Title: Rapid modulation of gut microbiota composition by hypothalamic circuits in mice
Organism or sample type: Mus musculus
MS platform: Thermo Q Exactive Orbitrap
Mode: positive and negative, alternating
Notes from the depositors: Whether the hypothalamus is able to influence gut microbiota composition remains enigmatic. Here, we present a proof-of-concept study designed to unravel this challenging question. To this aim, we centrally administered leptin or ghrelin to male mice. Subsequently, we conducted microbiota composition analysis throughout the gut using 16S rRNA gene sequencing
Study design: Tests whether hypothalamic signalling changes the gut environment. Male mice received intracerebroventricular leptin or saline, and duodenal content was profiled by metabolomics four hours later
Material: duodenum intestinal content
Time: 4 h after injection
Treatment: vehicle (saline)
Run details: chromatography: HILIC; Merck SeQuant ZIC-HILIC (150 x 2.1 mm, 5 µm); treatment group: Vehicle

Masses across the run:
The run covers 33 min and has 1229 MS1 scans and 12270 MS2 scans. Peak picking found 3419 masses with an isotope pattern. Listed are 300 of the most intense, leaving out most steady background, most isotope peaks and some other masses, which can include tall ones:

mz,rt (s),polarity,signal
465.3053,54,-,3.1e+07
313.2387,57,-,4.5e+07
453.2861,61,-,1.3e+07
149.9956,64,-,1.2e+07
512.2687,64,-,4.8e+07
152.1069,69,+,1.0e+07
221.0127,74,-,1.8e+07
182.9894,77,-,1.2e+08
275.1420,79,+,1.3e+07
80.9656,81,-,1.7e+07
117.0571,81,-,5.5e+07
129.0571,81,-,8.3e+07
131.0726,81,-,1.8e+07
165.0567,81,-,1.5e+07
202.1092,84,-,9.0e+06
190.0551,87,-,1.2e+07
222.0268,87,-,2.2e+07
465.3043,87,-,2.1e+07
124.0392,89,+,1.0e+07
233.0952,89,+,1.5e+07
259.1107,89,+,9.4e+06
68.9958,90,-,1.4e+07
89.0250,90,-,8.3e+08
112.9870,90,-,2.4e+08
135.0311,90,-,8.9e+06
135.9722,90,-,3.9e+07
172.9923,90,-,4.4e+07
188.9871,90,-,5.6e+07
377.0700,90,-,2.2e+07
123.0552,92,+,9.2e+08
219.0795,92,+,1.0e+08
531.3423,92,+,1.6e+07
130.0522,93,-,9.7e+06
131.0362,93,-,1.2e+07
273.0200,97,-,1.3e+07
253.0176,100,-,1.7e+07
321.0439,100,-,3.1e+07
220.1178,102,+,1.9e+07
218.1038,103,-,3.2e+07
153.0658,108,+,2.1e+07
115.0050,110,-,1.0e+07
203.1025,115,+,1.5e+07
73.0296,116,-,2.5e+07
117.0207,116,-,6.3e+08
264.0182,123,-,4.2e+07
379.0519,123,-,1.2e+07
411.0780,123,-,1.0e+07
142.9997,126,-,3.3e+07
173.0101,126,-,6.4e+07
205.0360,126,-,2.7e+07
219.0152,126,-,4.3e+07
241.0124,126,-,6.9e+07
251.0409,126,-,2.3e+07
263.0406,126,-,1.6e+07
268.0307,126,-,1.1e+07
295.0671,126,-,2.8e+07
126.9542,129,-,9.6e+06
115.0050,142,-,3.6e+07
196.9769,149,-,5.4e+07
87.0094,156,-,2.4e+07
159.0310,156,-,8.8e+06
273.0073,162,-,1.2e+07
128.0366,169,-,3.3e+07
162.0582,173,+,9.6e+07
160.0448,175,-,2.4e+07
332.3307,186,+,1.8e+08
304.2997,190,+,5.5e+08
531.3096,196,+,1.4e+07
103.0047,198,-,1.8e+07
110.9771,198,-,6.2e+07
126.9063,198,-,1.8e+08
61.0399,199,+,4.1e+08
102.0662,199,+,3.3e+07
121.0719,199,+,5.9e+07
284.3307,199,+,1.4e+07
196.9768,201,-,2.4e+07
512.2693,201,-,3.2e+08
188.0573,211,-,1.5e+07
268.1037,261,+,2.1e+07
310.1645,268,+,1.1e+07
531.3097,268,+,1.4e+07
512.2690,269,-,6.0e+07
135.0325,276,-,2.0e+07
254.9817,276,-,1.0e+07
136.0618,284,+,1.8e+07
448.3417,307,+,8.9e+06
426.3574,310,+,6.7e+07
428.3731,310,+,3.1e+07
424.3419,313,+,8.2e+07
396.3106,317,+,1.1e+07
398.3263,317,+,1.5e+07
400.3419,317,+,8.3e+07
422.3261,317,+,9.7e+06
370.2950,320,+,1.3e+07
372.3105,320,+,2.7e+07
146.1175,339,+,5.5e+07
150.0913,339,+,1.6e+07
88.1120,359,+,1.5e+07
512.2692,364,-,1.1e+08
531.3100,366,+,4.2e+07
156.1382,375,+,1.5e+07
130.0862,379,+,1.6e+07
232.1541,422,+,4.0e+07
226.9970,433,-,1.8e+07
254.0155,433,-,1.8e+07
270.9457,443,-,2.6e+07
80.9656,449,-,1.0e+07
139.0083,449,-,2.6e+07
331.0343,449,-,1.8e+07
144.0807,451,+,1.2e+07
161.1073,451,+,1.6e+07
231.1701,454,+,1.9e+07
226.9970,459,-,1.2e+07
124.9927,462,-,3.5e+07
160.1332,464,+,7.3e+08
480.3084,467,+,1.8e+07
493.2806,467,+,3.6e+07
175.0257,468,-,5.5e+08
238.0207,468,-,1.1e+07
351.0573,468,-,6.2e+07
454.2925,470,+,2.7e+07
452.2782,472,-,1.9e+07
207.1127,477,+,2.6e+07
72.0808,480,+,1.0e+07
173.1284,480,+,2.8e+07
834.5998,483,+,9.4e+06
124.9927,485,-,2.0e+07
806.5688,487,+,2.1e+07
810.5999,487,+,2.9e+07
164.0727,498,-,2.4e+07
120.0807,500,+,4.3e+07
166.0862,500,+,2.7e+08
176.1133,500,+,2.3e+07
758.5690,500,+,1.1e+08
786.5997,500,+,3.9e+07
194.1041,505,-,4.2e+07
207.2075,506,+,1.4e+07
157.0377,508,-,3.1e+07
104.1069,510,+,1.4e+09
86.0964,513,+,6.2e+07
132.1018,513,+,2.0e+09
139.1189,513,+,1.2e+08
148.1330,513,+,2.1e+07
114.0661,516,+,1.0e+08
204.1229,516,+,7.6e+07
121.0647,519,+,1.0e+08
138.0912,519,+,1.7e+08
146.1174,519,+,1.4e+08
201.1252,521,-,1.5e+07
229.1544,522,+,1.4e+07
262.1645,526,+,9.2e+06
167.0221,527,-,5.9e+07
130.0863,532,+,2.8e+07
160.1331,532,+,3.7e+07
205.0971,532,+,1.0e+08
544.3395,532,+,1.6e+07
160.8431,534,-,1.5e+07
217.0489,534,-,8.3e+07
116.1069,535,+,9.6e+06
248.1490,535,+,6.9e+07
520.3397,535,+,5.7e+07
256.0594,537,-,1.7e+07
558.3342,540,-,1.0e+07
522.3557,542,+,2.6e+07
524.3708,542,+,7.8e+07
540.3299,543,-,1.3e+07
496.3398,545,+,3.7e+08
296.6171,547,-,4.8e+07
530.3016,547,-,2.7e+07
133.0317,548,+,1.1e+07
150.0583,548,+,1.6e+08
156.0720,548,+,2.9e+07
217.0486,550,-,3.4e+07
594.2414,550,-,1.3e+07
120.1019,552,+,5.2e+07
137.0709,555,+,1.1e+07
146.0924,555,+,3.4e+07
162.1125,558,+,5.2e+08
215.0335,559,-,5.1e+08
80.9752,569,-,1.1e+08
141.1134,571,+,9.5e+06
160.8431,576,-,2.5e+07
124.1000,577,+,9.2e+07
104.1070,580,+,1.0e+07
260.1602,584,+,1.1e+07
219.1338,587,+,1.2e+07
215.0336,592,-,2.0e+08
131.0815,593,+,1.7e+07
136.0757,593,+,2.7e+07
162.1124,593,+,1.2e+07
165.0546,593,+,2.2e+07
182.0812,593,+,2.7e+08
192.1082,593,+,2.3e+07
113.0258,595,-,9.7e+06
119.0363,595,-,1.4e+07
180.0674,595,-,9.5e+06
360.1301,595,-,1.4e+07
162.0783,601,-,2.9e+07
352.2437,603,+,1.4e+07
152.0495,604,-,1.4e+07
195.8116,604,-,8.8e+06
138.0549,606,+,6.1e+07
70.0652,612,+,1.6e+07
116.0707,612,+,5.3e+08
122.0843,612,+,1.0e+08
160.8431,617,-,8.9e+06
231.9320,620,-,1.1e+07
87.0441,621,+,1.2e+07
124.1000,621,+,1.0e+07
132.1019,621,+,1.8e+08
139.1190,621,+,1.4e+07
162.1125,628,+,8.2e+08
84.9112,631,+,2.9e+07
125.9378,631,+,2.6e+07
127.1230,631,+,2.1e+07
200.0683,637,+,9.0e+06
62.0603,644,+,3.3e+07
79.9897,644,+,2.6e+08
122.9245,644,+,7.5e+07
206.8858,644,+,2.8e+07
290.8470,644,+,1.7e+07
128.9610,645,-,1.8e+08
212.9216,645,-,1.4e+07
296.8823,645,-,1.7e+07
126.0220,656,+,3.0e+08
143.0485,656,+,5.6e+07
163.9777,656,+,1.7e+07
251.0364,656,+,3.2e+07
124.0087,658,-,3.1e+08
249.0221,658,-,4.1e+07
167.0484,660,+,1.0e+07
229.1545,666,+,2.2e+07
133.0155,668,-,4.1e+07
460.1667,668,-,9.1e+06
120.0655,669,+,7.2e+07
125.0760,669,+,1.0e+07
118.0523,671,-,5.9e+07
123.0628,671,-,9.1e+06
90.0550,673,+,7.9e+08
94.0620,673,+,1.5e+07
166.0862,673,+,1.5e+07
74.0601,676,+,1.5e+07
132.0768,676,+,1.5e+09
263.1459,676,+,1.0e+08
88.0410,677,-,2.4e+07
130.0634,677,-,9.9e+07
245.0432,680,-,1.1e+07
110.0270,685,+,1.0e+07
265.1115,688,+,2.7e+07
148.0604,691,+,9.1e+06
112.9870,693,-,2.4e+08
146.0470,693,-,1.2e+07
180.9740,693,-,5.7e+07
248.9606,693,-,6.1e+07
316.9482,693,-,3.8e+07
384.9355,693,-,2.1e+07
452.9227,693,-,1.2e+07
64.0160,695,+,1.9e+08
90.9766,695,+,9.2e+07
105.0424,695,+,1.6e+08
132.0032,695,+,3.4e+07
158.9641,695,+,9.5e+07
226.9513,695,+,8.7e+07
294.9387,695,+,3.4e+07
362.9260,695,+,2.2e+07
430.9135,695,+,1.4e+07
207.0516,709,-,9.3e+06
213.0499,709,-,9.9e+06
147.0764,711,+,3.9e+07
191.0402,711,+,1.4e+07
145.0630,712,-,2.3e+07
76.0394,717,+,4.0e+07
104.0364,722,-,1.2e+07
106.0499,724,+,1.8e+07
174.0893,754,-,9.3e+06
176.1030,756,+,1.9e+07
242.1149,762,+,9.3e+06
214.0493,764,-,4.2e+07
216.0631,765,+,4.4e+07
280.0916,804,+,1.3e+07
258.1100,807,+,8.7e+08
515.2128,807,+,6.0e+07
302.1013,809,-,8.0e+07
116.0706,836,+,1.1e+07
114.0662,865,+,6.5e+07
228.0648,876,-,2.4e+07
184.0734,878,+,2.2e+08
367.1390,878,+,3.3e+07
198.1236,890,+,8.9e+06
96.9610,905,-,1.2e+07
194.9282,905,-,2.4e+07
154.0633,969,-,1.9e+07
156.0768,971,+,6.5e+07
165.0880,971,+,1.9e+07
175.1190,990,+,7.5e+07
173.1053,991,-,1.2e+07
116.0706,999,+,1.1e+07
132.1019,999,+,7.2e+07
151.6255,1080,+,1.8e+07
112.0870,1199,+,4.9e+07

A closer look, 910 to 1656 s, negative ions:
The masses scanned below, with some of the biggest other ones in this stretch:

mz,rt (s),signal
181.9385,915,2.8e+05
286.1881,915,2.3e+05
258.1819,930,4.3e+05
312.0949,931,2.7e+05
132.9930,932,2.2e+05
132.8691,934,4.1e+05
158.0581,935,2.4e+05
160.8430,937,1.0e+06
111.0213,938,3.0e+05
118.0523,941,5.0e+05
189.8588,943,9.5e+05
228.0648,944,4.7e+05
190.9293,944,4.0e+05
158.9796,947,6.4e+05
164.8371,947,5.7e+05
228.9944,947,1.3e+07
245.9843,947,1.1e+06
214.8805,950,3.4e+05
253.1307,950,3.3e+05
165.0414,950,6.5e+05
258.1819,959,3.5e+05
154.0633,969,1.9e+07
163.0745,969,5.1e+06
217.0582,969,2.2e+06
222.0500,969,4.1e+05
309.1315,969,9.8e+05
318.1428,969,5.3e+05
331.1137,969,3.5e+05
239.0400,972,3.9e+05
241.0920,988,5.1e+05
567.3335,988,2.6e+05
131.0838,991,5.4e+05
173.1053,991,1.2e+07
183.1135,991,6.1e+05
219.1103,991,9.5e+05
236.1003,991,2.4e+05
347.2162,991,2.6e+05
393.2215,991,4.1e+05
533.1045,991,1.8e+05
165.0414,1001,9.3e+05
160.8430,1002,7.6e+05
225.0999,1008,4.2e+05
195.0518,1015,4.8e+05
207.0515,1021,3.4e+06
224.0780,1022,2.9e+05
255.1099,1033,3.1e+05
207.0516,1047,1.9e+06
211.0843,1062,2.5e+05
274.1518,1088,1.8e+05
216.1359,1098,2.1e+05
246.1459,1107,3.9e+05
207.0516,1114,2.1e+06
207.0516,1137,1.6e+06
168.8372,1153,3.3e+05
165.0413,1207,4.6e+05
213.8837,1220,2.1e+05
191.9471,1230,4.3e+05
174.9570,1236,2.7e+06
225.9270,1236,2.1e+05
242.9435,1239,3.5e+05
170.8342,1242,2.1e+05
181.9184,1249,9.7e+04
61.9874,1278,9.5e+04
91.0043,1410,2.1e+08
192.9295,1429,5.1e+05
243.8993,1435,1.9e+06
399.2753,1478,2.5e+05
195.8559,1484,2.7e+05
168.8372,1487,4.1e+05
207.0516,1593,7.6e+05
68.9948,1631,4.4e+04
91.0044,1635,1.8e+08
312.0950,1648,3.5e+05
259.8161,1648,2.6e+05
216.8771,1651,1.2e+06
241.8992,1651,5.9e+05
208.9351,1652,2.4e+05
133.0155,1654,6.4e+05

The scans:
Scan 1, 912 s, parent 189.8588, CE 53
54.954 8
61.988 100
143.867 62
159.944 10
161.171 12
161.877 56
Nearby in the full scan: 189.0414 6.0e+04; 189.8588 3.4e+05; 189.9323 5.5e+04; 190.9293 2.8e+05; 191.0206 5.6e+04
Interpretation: Likely inorganic or metal-containing ion. This scan alone may not settle the call.

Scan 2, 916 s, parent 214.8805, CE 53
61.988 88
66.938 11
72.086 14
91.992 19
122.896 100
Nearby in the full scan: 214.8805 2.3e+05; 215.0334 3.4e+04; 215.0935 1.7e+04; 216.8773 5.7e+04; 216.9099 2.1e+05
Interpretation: Likely inorganic or metal-containing ion. This scan alone may not settle the call.

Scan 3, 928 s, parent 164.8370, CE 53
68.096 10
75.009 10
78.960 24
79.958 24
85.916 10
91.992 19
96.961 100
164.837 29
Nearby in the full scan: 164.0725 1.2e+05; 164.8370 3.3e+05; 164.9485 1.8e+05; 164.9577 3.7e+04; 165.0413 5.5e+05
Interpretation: Likely inorganic or metal-containing ion. The spectrum may be mixed.

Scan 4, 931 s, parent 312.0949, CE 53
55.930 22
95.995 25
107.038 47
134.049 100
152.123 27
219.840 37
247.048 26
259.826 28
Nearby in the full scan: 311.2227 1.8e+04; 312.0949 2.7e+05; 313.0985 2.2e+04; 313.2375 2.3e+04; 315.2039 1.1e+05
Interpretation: [M+HCOO]- of C10H13N5O4; a weak lead is Adenosine, Nc1ncnc2c1ncn2C1OC(CO)C(O)C1O or something close to it.
Peak assignments: 107.038 C6H5NO-• | 134.049 C7H6N2O-• | 247.048 C10H7N4O4-
Chance of each structure for C10H13N5O4 [M+HCOO]-: Adenosine, Nc1ncnc2c1ncn2C1OC(CO)C(O)C1O: 49% | other: 51%

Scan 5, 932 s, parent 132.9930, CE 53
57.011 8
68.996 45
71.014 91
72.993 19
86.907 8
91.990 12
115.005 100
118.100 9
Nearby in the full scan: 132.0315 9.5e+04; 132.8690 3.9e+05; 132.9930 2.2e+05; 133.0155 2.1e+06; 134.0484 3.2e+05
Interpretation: Small ions: 71.014 C3H3O2-. No confident formula. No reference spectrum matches. The spectrum may be mixed.

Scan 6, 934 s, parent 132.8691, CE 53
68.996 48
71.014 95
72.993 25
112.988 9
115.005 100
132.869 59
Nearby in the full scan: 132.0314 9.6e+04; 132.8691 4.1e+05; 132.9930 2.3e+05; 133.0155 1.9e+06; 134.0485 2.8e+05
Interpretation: No confident formula. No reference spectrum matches. The spectrum may be mixed.

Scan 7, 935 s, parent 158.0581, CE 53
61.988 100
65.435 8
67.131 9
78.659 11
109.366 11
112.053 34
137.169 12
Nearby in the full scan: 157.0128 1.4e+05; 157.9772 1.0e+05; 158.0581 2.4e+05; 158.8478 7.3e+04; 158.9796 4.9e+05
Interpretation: Ion formula probably C3H13NO4P-. This scan alone may not settle the call.

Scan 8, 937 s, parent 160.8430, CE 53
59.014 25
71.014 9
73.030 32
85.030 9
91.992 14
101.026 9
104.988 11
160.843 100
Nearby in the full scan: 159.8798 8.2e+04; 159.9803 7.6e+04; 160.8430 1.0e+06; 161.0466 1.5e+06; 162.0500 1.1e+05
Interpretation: Likely inorganic or metal-containing ion. This scan alone may not settle the call. The spectrum may be mixed.

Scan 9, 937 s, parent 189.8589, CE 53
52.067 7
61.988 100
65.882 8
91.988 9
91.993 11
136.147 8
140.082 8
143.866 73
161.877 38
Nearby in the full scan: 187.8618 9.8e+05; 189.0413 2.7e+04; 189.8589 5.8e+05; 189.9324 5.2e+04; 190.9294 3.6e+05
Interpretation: Likely inorganic or metal-containing ion. This scan alone may not settle the call.

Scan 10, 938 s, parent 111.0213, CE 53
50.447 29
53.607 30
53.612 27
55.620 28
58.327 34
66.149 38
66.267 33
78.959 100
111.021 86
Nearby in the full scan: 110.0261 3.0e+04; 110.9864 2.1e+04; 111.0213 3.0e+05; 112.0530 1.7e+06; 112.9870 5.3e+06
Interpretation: Likely inorganic or metal-containing ion. This scan alone may not settle the call.

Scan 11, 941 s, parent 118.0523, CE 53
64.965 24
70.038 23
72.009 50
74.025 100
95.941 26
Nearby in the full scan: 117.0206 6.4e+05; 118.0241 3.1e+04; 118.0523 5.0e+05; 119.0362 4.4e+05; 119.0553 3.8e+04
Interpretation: Small ions: 74.025 C2H4NO2-, 72.009 C2H2NO2-. Possible markers: 74.025 (glycinate). No confident formula. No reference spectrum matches.

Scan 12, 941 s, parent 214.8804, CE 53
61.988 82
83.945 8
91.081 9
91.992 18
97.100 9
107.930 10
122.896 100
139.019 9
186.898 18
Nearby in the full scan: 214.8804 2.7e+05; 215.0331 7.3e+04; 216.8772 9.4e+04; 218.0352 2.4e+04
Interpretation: Likely inorganic or metal-containing ion.

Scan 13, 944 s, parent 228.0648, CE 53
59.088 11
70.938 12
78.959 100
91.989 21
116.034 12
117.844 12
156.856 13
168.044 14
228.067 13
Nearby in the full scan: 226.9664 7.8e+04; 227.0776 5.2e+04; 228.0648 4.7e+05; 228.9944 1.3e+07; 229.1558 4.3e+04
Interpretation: Losses from the precursor: C2H4O2 to 168.044. Formula candidates: C6H15NO6P- 0.15. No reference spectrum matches.

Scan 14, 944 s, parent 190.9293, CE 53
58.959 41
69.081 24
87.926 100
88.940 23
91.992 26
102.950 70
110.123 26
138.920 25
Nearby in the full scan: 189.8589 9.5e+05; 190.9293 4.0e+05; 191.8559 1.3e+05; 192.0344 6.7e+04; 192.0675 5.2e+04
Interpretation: Likely inorganic or metal-containing ion.

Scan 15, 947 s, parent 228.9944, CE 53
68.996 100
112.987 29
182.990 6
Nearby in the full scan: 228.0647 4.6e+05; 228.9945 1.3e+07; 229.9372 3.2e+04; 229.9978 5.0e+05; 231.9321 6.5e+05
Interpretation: Ion formula probably C4H3F6O4-.
Peak assignments: 68.996 CF3- | 182.990 C3HF6O2-

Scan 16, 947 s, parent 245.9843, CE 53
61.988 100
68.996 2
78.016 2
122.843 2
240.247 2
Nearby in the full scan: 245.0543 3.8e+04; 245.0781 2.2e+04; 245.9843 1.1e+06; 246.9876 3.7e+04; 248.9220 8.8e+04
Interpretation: Formula candidates: C4H9NO7PS- 0.22. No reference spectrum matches.

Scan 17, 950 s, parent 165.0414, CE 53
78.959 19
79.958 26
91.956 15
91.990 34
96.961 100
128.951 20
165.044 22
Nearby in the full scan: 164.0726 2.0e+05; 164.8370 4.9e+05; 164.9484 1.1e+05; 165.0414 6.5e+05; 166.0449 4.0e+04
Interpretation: Ion formula probably C6H5N4O2-. The call may need more than this one scan. Much of the strong signal is not assigned to this ion.

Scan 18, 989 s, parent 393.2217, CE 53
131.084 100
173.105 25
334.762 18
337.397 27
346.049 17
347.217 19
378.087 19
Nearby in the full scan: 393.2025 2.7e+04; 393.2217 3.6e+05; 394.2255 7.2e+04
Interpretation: Losses from the precursor: CH2O2 to 347.217. Small ions: 173.105 C6H13N4O2-. No confident formula. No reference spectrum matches.

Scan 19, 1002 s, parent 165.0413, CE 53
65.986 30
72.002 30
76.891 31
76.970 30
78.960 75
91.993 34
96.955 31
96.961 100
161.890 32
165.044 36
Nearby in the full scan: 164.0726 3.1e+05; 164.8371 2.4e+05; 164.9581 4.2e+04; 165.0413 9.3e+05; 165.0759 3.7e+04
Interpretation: Ion formula probably C6H5N4O2-. The call may need more than this one scan. Much of the strong signal is not assigned to this ion.

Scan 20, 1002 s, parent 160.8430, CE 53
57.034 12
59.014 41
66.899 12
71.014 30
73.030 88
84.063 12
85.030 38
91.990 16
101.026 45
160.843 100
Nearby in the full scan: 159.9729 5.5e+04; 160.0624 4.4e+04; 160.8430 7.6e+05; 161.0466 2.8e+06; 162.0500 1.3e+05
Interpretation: No confident formula. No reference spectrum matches. The spectrum may be mixed.

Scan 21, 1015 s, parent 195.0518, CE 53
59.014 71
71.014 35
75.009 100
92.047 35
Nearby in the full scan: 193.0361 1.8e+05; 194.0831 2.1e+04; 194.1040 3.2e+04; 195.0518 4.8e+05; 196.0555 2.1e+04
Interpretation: Ion formula C6H11O7-; adduct and structure open.
Peak assignments: 59.014 C2H3O2- | 71.014 C3H3O2- | 75.009 C2H3O3-

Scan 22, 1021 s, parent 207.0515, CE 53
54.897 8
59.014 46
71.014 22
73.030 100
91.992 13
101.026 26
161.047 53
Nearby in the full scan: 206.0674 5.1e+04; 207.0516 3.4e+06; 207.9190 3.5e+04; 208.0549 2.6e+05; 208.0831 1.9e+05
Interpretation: Ion formula C7H11O7-; adduct and structure open.
Peak assignments: 59.014 C2H3O2- | 71.014 C3H3O2- | 73.030 C3H5O2-

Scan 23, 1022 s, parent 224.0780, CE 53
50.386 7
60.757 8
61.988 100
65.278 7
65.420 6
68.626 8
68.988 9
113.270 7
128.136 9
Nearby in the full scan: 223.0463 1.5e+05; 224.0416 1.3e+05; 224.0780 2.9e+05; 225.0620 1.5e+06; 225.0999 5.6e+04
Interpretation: Ion formula probably C7H14NO7-.

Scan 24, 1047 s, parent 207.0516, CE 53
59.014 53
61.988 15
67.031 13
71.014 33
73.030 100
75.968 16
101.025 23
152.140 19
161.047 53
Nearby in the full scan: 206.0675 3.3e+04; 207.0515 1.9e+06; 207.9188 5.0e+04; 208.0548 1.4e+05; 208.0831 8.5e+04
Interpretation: Ion formula C7H11O7-; adduct and structure open.
Peak assignments: 59.014 C2H3O2- | 71.014 C3H3O2- | 73.030 C3H5O2- | 101.025 C4H5O3-

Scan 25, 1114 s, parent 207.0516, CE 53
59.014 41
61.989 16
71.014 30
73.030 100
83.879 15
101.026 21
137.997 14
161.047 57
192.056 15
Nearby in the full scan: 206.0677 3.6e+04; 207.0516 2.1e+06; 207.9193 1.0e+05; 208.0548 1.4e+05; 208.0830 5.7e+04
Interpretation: Ion formula C7H11O7-; adduct and structure open.
Peak assignments: 59.014 C2H3O2- | 71.014 C3H3O2- | 73.030 C3H5O2-

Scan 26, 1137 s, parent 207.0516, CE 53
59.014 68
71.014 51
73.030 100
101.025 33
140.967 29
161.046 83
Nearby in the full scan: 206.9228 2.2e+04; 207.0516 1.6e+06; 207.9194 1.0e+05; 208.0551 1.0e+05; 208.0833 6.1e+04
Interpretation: Ion formula C7H11O7-; adduct and structure open.
Peak assignments: 59.014 C2H3O2- | 71.014 C3H3O2- | 73.030 C3H5O2- | 101.025 C4H5O3- | 161.046 C6H9O5-

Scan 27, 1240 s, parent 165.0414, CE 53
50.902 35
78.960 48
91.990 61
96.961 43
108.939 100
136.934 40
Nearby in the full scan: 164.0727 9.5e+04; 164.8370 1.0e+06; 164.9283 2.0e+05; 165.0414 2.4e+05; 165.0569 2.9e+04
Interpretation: Ion formula probably C6H5N4O2-. The call may need more than this one scan. The spectrum may be mixed.

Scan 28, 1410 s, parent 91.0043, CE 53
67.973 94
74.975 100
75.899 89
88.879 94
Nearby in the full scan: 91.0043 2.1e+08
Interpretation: Likely inorganic or metal-containing ion.

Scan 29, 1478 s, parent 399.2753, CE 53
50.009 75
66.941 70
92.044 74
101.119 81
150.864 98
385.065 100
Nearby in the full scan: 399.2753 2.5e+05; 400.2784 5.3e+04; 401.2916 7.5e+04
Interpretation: Ion formula probably C22H39O6-. Much of the strong signal is not assigned to this ion.

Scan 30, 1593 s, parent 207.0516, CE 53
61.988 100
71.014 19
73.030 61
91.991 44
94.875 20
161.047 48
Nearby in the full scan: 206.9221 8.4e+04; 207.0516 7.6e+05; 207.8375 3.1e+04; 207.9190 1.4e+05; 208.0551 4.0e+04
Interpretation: Losses from the precursor: CH2O2 to 161.047. Small ions: 161.047 C7H5N4O-, 73.030 C3H5O2-, 71.014 C3H3O2-. No confident formula. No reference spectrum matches.

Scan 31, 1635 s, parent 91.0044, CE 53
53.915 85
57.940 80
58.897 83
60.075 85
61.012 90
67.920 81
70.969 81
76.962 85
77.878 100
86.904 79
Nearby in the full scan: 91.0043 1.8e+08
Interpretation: Likely inorganic or metal-containing ion.

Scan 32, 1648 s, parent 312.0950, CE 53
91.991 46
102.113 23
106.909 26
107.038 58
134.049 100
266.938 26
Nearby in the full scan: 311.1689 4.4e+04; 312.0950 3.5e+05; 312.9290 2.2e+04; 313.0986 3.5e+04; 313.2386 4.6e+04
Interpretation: Tentatively Adenosine, Nc1ncnc2c1ncn2C1OC(CO)C(O)C1O (C10H13N5O4, [M+HCOO]-).
Peak assignments: 107.038 C6H5NO-• | 134.049 C7H6N2O-•
Chance of each structure for C10H13N5O4 [M+HCOO]-: Adenosine, Nc1ncnc2c1ncn2C1OC(CO)C(O)C1O: 66% | other: 34%

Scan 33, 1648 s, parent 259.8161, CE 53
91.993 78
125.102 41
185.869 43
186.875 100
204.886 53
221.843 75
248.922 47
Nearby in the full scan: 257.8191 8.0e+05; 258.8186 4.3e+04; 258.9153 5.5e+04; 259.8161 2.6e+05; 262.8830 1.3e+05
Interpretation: Likely inorganic or metal-containing ion.

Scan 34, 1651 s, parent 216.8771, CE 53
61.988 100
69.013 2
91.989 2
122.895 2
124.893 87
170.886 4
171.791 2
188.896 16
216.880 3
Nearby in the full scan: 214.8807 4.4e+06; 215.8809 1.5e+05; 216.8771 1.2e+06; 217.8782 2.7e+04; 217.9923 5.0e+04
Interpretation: Likely inorganic or metal-containing ion.

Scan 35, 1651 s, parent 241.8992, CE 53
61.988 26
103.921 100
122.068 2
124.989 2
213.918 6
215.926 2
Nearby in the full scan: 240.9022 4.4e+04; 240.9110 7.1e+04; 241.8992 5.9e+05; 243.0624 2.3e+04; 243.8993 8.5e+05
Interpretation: Likely inorganic or metal-containing ion.

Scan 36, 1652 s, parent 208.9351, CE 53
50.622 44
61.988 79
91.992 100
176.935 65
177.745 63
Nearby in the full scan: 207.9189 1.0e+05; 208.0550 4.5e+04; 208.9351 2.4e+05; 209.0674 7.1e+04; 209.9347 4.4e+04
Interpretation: Likely inorganic or metal-containing ion. This scan alone may not settle the call.

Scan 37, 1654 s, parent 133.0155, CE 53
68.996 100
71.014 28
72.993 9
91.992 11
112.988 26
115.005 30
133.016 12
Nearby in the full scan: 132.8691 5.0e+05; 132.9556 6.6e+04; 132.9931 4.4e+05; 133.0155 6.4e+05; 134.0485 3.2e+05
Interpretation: Ion formula probably C5HN4O-. This scan alone may not settle the call. Much of the strong signal is not assigned to this ion. The spectrum may be mixed.

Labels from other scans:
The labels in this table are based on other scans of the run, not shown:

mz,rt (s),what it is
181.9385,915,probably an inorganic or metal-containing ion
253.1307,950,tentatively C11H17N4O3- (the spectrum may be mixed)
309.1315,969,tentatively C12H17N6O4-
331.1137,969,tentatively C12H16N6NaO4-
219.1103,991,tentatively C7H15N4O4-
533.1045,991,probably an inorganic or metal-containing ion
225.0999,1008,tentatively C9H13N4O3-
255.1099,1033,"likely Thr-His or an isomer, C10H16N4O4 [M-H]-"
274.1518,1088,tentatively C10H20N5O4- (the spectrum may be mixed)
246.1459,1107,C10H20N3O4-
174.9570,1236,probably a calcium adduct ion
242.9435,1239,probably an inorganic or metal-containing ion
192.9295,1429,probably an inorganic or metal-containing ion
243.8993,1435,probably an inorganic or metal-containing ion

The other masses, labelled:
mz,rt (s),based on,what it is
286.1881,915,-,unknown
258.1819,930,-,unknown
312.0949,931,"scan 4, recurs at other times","tentatively Adenosine or an isomer, C10H13N5O4 [M+HCOO]- (perhaps background, or a peak's tail)"
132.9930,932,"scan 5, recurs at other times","unknown (perhaps background, or a peak's tail)"
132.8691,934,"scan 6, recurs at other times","unknown (perhaps background, or a peak's tail)"
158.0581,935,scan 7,tentatively C3H13NO4P-
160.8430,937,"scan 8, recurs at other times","probably an inorganic or metal-containing ion (perhaps background, or a peak's tail)"
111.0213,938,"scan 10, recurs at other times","probably an inorganic or metal-containing ion (perhaps background, or a peak's tail)"
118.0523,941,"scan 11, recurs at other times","unknown (perhaps background, or a peak's tail)"
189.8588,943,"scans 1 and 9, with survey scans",probably an isotope peak of 187.8618
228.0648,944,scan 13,unknown
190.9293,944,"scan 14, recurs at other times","probably an inorganic or metal-containing ion (perhaps background, or a peak's tail)"
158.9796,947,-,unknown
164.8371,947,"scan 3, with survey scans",probably an isotope peak of 162.8402
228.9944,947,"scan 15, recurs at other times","tentatively C4H3F6O4- (perhaps background, or a peak's tail)"
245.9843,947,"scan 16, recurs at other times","unknown (perhaps background, or a peak's tail)"
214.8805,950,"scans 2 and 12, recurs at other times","probably an inorganic or metal-containing ion (perhaps background, or a peak's tail)"
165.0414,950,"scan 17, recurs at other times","tentatively C6H5N4O2- (the spectrum may be mixed) (perhaps background, or a peak's tail)"
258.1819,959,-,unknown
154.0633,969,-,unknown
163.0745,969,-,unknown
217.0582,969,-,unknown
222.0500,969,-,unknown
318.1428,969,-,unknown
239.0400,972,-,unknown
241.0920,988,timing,probably [M-H+HCOONa]- of the molecule that gives 219.1103 (tentatively C6H14N4O2)
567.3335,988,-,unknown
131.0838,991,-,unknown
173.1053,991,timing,probably [M-H]- of the molecule that gives 219.1103 (tentatively C6H14N4O2)
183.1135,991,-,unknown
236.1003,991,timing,probably [M+NO3]- of the molecule that gives 219.1103 (tentatively C6H14N4O2)
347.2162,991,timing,probably [2M-H]- of the molecule that gives 219.1103 (tentatively C6H14N4O2)
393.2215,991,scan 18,unknown
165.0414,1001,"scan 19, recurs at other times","tentatively C6H5N4O2- (the spectrum may be mixed) (perhaps background, or a peak's tail)"
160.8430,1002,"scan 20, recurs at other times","unknown (perhaps background, or a peak's tail)"
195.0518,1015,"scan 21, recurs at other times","C6H11O7- (perhaps background, or a peak's tail)"
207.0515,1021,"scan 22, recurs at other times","C7H11O7- (perhaps background, or a peak's tail)"
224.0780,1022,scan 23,tentatively C7H14NO7-
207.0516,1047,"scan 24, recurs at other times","C7H11O7- (perhaps background, or a peak's tail)"
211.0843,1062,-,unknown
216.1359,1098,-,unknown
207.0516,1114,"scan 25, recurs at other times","C7H11O7- (perhaps background, or a peak's tail)"
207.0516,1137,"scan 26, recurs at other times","C7H11O7- (perhaps background, or a peak's tail)"
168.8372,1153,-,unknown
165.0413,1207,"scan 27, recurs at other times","tentatively C6H5N4O2- (the spectrum may be mixed) (perhaps background, or a peak's tail)"
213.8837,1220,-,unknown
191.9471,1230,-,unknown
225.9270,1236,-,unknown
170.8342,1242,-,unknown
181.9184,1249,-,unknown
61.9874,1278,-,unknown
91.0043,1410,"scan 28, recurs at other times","probably an inorganic or metal-containing ion (perhaps background, or a peak's tail)"
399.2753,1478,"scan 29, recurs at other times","tentatively C22H39O6- (the spectrum may be mixed) (perhaps background, or a peak's tail)"
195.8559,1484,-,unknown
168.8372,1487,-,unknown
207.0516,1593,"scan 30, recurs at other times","unknown (perhaps background, or a peak's tail)"
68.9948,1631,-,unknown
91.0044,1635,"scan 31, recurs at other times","probably an inorganic or metal-containing ion (perhaps background, or a peak's tail)"
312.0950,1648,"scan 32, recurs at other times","tentatively Adenosine, C10H13N5O4 [M+HCOO]- (perhaps background, or a peak's tail)"
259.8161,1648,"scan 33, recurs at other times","probably an inorganic or metal-containing ion (perhaps background, or a peak's tail)"
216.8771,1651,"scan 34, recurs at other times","probably an inorganic or metal-containing ion (perhaps background, or a peak's tail)"
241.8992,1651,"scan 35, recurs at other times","probably an inorganic or metal-containing ion (perhaps background, or a peak's tail)"
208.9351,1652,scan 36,probably an inorganic or metal-containing ion
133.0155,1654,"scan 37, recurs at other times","tentatively C5HN4O- (the spectrum may be mixed) (perhaps background, or a peak's tail)"

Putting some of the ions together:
- At 991 s, 5 masses probably come from one molecule, C6H14N4O2: 219.1103 [M+HCOO]-, 173.1053 [M-H]-, 236.1003 [M+NO3]-, 241.0920 [M-H+HCOONa]- and 347.2162 [2M-H]-.